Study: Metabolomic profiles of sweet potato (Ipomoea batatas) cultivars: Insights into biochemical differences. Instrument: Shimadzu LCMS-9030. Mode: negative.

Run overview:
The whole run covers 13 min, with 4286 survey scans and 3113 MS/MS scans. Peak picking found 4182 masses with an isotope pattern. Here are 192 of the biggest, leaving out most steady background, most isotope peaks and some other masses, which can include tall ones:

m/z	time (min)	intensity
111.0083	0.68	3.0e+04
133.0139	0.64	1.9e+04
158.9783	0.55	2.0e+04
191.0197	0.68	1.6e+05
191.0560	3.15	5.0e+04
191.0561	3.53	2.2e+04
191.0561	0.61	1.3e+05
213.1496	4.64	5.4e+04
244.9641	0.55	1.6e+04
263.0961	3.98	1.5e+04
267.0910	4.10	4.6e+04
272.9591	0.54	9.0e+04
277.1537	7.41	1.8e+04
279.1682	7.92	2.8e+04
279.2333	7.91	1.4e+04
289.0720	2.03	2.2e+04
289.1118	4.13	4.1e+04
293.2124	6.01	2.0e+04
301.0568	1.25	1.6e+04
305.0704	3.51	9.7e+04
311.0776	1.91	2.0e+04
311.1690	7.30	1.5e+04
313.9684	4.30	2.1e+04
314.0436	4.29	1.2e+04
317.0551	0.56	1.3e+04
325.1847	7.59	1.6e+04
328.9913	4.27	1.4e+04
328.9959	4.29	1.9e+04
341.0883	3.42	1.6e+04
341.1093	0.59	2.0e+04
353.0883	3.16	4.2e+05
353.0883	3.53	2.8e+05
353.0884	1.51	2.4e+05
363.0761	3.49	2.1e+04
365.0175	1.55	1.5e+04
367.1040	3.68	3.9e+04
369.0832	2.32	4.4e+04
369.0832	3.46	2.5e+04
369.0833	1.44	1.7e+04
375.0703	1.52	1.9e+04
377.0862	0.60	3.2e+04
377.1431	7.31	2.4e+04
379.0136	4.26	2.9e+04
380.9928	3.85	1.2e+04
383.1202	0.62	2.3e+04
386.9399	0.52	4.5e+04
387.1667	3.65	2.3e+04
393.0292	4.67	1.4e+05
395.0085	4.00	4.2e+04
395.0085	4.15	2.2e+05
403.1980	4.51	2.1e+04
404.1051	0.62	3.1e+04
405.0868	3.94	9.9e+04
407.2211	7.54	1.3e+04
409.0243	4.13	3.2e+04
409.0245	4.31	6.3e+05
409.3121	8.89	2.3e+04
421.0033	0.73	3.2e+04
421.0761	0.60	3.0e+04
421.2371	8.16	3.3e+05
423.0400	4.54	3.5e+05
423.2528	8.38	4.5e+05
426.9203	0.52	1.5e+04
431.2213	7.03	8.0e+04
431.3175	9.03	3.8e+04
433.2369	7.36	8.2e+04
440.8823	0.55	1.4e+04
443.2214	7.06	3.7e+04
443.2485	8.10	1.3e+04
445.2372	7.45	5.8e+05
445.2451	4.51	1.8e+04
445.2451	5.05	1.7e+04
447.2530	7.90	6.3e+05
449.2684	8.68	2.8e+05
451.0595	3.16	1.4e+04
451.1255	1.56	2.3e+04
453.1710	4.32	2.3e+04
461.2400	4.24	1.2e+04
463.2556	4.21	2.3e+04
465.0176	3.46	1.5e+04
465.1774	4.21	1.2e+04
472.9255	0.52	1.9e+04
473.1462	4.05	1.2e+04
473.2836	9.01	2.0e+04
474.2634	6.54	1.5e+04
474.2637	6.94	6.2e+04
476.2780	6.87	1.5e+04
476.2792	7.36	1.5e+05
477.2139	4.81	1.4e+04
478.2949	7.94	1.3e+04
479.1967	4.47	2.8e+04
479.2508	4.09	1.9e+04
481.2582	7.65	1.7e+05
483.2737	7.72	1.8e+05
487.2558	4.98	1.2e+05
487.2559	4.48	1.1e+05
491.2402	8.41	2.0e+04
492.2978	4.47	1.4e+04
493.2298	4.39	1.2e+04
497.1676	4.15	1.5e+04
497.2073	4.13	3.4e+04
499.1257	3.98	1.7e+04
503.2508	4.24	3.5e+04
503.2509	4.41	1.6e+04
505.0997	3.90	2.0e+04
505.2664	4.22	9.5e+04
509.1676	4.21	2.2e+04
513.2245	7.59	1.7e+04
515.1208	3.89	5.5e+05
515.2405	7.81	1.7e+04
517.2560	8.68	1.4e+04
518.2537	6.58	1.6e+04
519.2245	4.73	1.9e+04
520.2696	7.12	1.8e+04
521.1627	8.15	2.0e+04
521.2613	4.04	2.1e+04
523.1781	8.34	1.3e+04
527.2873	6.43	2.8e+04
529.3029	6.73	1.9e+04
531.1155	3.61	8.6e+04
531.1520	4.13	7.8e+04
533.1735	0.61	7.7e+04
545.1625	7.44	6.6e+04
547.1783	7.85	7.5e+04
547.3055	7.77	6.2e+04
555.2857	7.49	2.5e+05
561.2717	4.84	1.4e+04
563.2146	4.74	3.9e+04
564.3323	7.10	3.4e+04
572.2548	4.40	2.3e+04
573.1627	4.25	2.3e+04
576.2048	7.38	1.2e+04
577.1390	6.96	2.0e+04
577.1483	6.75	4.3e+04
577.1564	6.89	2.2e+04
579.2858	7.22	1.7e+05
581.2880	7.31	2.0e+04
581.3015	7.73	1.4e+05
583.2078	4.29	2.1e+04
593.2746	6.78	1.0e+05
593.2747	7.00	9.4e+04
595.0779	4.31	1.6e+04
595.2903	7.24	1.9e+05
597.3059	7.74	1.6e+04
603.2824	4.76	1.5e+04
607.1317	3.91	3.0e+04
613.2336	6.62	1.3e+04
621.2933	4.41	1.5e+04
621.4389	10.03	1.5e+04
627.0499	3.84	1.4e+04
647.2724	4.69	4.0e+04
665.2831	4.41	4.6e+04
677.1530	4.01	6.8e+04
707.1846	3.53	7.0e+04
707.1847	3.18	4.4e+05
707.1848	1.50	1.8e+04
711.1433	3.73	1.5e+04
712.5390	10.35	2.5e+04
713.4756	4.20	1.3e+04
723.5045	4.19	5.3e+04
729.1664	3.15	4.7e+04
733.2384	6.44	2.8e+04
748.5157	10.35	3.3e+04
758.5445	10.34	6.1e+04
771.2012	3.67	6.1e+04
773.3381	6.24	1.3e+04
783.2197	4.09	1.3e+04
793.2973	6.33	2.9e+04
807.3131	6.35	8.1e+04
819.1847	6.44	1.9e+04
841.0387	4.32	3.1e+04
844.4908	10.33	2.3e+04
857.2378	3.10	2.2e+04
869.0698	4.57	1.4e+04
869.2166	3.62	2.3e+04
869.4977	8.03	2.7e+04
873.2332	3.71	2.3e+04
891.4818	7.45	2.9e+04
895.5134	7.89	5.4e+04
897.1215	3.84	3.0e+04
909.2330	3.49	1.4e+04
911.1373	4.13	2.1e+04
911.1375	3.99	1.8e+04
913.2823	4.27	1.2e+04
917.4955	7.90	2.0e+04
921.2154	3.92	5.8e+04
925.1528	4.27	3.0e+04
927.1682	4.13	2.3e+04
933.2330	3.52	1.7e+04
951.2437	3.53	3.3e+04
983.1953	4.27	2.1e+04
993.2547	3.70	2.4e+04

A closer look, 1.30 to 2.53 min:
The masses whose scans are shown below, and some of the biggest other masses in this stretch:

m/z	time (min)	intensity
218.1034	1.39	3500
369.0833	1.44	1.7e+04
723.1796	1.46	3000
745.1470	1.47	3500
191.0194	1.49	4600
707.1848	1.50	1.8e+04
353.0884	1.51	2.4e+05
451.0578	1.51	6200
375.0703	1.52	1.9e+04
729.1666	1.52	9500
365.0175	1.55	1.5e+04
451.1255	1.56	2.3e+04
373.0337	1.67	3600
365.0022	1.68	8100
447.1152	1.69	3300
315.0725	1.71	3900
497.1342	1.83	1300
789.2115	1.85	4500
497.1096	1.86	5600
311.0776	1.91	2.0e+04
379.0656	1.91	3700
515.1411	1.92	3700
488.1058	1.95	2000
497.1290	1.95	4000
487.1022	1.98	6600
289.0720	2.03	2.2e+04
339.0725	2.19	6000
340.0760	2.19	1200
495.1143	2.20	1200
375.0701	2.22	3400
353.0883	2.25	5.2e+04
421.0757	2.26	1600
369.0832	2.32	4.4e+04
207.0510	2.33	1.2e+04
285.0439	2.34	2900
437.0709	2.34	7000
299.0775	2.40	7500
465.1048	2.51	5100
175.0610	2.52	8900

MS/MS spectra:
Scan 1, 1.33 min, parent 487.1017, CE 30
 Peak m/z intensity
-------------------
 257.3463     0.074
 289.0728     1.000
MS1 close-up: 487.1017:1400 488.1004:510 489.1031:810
Tentatively Catechin 7-O-glucopyranoside, OCC1OC(Oc2cc(O)c3c(c2)OC(c2ccc(O)c(O)c2)C(O)C3)C(O)C(O)C1O or a related isomer (C21H24O11, [M+Cl]-). Likely class: Flavonoids. This ion alone may not settle the call.

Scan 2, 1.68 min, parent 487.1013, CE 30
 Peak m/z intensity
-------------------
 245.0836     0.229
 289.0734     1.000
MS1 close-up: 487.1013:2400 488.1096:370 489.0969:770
The ion is C21H24ClO11-. This ion alone may not settle the call.

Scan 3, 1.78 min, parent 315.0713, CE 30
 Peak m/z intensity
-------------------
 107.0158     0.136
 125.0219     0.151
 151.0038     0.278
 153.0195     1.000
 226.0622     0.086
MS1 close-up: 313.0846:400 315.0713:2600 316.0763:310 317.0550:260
C13H15O9-; most likely C13H16O9 as [M-H]-. No structure assigned. Likely class: Organooxygen compounds.
Structure candidates for C13H16O9 [M-H]-, most likely first: 0.07 O=Cc1c(O)cc(O)cc1OC1OC(CO)C(O)C(O)C1O (in silico) | 0.03 Protocatechuic acid 4-O-beta-glucoside, O=C(O)c1ccc(OC2OC(CO)C(O)C(O)C2O)c(O)c1 | 0.03 2,3-dihydroxybenzoic acid 3-O-glucoside, O=C(O)c1cccc(OC2OC(CO)C(O)C(O)C2O)c1O | 0.87 other

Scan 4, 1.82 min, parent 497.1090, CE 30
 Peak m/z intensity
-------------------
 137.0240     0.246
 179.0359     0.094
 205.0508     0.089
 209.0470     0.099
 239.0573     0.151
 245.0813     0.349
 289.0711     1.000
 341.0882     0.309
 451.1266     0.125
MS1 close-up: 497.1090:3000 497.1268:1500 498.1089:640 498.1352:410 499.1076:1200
Tentative composition C19H26ClO13-. This ion alone may not settle the call.

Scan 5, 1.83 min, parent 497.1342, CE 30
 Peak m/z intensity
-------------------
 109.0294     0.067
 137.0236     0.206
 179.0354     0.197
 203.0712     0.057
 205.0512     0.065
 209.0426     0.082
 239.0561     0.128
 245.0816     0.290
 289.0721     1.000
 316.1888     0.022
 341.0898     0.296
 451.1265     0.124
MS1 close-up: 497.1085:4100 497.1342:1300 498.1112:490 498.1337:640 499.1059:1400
Assigned product ions: 289.0721 C15H13O6-, 245.0816 C14H13O4-, 137.0236 C7H5O3-. The ion is C22H25O13-. Likely class: Flavonoids.

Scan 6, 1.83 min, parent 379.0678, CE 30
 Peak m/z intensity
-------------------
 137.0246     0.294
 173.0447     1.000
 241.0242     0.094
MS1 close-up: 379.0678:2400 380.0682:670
Peaks explained: 173.0447 C7H9O5-, 137.0246 C7H5O3-. Tentative composition C17H15O10-.

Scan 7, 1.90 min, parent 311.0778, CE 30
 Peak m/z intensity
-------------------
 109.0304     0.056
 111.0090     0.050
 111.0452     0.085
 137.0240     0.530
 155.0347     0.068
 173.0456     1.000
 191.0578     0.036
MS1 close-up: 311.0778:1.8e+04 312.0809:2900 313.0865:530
Assigned ions: 173.0456 C7H9O5-, 155.0347 C7H7O4-, 137.0240 C7H5O3-, 111.0452 C6H7O2-, 111.0090 C5H3O3-. The ion is C14H15O8-. Likely class: Organooxygen compounds.

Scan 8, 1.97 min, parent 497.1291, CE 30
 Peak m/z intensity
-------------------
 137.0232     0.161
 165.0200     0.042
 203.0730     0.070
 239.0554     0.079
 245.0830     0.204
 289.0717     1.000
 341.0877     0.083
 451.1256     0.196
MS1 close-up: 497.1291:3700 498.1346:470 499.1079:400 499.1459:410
This mass peaks at the same time as that of scan 1, and the two masses fit one molecule, C21H24O11, as [M+Cl]- there and [M+HCOO]- here. So this ion is probably C22H25O13-.

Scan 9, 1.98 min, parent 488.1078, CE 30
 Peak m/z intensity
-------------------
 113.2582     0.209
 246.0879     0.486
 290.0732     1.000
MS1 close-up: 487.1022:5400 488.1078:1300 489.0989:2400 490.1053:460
Tentative composition C23H23ClN3O5S-. This ion alone may not settle the call.

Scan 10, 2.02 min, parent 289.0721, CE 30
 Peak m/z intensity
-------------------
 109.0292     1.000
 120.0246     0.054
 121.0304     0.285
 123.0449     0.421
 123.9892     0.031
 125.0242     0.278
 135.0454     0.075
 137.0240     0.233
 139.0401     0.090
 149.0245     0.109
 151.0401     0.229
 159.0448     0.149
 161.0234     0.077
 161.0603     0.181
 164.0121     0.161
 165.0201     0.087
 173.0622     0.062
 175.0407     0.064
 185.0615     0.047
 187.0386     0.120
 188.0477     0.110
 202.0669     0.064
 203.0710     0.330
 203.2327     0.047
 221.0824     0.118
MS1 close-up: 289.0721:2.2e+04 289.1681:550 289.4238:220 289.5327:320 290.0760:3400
Tentative: epicatechin (C15H14O6, [M-H]-), Oc1cc(O)c2c(c1)OC(c1ccc(O)c(O)c1)C(O)C2, or a close isomer. The spectrum does not separate it from 3`,4,4`,5,7-Pentahydroxyflavan (Oc1cc(O)c2c(c1)OC(c1ccc(O)c(O)c1)CC2O). Class: Flavonoids.

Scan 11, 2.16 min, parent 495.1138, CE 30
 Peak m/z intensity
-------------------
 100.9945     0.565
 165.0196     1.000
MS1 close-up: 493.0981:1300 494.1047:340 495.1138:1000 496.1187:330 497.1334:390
The ion is C22H23O13-. This scan alone may not settle the call.

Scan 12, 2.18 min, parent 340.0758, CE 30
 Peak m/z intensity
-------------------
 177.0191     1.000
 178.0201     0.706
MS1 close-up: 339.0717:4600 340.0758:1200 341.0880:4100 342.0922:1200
Likely Esculin, O=c1ccc2cc(OC3OC(CO)C(O)C(O)C3O)c(O)cc2o1 or a close isomer (C15H16O9, [M-H]-). Likely class: Coumarins and derivatives. What was isolated is the M+1 isotope of that ion.

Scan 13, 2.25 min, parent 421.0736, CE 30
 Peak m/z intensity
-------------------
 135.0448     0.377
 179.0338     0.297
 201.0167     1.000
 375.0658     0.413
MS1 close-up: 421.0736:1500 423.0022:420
Tentative composition C17H18NaO11-. This ion alone may not settle the call.

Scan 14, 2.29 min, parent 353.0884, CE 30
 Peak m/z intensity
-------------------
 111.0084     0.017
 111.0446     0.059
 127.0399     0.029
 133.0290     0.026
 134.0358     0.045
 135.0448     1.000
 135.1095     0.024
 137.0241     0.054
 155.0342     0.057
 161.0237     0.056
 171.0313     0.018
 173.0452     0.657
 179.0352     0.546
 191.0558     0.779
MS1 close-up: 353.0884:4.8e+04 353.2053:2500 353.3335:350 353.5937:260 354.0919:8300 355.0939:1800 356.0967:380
Assigned product ions: 191.0558 C7H11O6-, 179.0352 C9H7O4-, 173.0452 C7H9O5-, 135.0448 C8H7O2-. The ion is C16H17O9-. Likely class: Cinnamic acids and derivatives.

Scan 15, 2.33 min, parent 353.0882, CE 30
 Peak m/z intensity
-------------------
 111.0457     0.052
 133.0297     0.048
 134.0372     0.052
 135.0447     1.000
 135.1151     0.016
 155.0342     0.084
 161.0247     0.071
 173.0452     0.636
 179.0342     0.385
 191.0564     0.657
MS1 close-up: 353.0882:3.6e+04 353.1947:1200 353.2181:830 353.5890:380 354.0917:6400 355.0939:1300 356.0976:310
Fragment formulas: 191.0564 C7H11O6-, 179.0342 C9H7O4-, 173.0452 C7H9O5-, 161.0247 C9H5O3-, 155.0342 C7H7O4-, 135.0447 C8H7O2-. The ion is C16H17O9-. Likely class: Cinnamic acids and derivatives.

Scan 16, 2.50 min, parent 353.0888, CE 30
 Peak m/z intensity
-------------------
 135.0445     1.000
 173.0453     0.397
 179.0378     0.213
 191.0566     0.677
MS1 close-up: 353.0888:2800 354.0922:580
Fragments: 191.0566 C7H11O6-, 135.0445 C8H7O2-. The ion is C16H17O9-. Likely class: Cinnamic acids and derivatives.

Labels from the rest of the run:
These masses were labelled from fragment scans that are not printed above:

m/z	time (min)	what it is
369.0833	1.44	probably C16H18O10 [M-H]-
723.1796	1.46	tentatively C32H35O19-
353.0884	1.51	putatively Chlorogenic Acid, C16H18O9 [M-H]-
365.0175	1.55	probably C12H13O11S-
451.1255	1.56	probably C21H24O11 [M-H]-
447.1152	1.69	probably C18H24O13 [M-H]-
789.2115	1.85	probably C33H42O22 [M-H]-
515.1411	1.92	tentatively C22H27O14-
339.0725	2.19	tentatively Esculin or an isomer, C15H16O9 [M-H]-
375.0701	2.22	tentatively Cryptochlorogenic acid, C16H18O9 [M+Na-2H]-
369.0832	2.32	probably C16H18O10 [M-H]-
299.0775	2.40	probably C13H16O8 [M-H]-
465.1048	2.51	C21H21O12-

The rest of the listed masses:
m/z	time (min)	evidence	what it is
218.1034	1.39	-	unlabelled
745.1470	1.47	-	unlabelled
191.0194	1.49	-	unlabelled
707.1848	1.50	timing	probably [2M-H]- of the molecule that gives 353.0884 (putatively Chlorogenic Acid)
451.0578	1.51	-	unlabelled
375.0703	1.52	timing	probably [M+Na-2H]- of the molecule that gives 353.0884 (putatively Chlorogenic Acid)
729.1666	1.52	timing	probably [2M+Na-2H]- of the molecule that gives 353.0884 (putatively Chlorogenic Acid)
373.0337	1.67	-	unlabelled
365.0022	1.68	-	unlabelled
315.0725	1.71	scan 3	probably C13H16O9 [M-H]-
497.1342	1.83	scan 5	C22H25O13-
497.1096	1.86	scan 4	tentatively C19H26ClO13-
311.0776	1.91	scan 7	C14H15O8-
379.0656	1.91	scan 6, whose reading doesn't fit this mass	unlabelled
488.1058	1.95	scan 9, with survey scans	probably an isotope peak of 487.1022, and not the ion that its scan alone suggests
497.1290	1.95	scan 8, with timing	probably [M+HCOO]- of the molecule that gives 487.1022 (tentatively Catechin 7-O-glucopyranoside or an isomer)
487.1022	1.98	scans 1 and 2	tentatively Catechin 7-O-glucopyranoside or an isomer, C21H24O11 [M+Cl]-
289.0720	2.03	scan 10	tentatively epicatechin or an isomer, C15H14O6 [M-H]-
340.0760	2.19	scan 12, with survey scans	probably an isotope peak of 339.0725
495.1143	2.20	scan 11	probably C22H23O13-
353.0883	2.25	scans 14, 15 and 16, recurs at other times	C16H17O9- (perhaps background, or a peak's tail)
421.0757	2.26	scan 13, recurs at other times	tentatively C17H18NaO11- (perhaps background, or a peak's tail)
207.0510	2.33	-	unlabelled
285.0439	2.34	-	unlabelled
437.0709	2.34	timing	probably [M-H+HCOONa]- of the molecule that gives 369.0832 (C16H18O10)
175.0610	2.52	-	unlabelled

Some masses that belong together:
- At 1.51 min, 4 masses probably come from one molecule, putatively Chlorogenic Acid (C16H18O9): 353.0884 [M-H]-, 375.0703 [M+Na-2H]-, 707.1848 [2M-H]- and 729.1666 [2M+Na-2H]-.
- At 1.98 min, 2 masses probably come from one molecule, tentatively Catechin 7-O-glucopyranoside or an isomer (C21H24O11): 487.1022 [M+Cl]- and 497.1290 [M+HCOO]-.
- At 2.32 min, 2 masses probably come from one molecule, C16H18O10: 369.0832 [M-H]- and 437.0709 [M-H+HCOONa]-.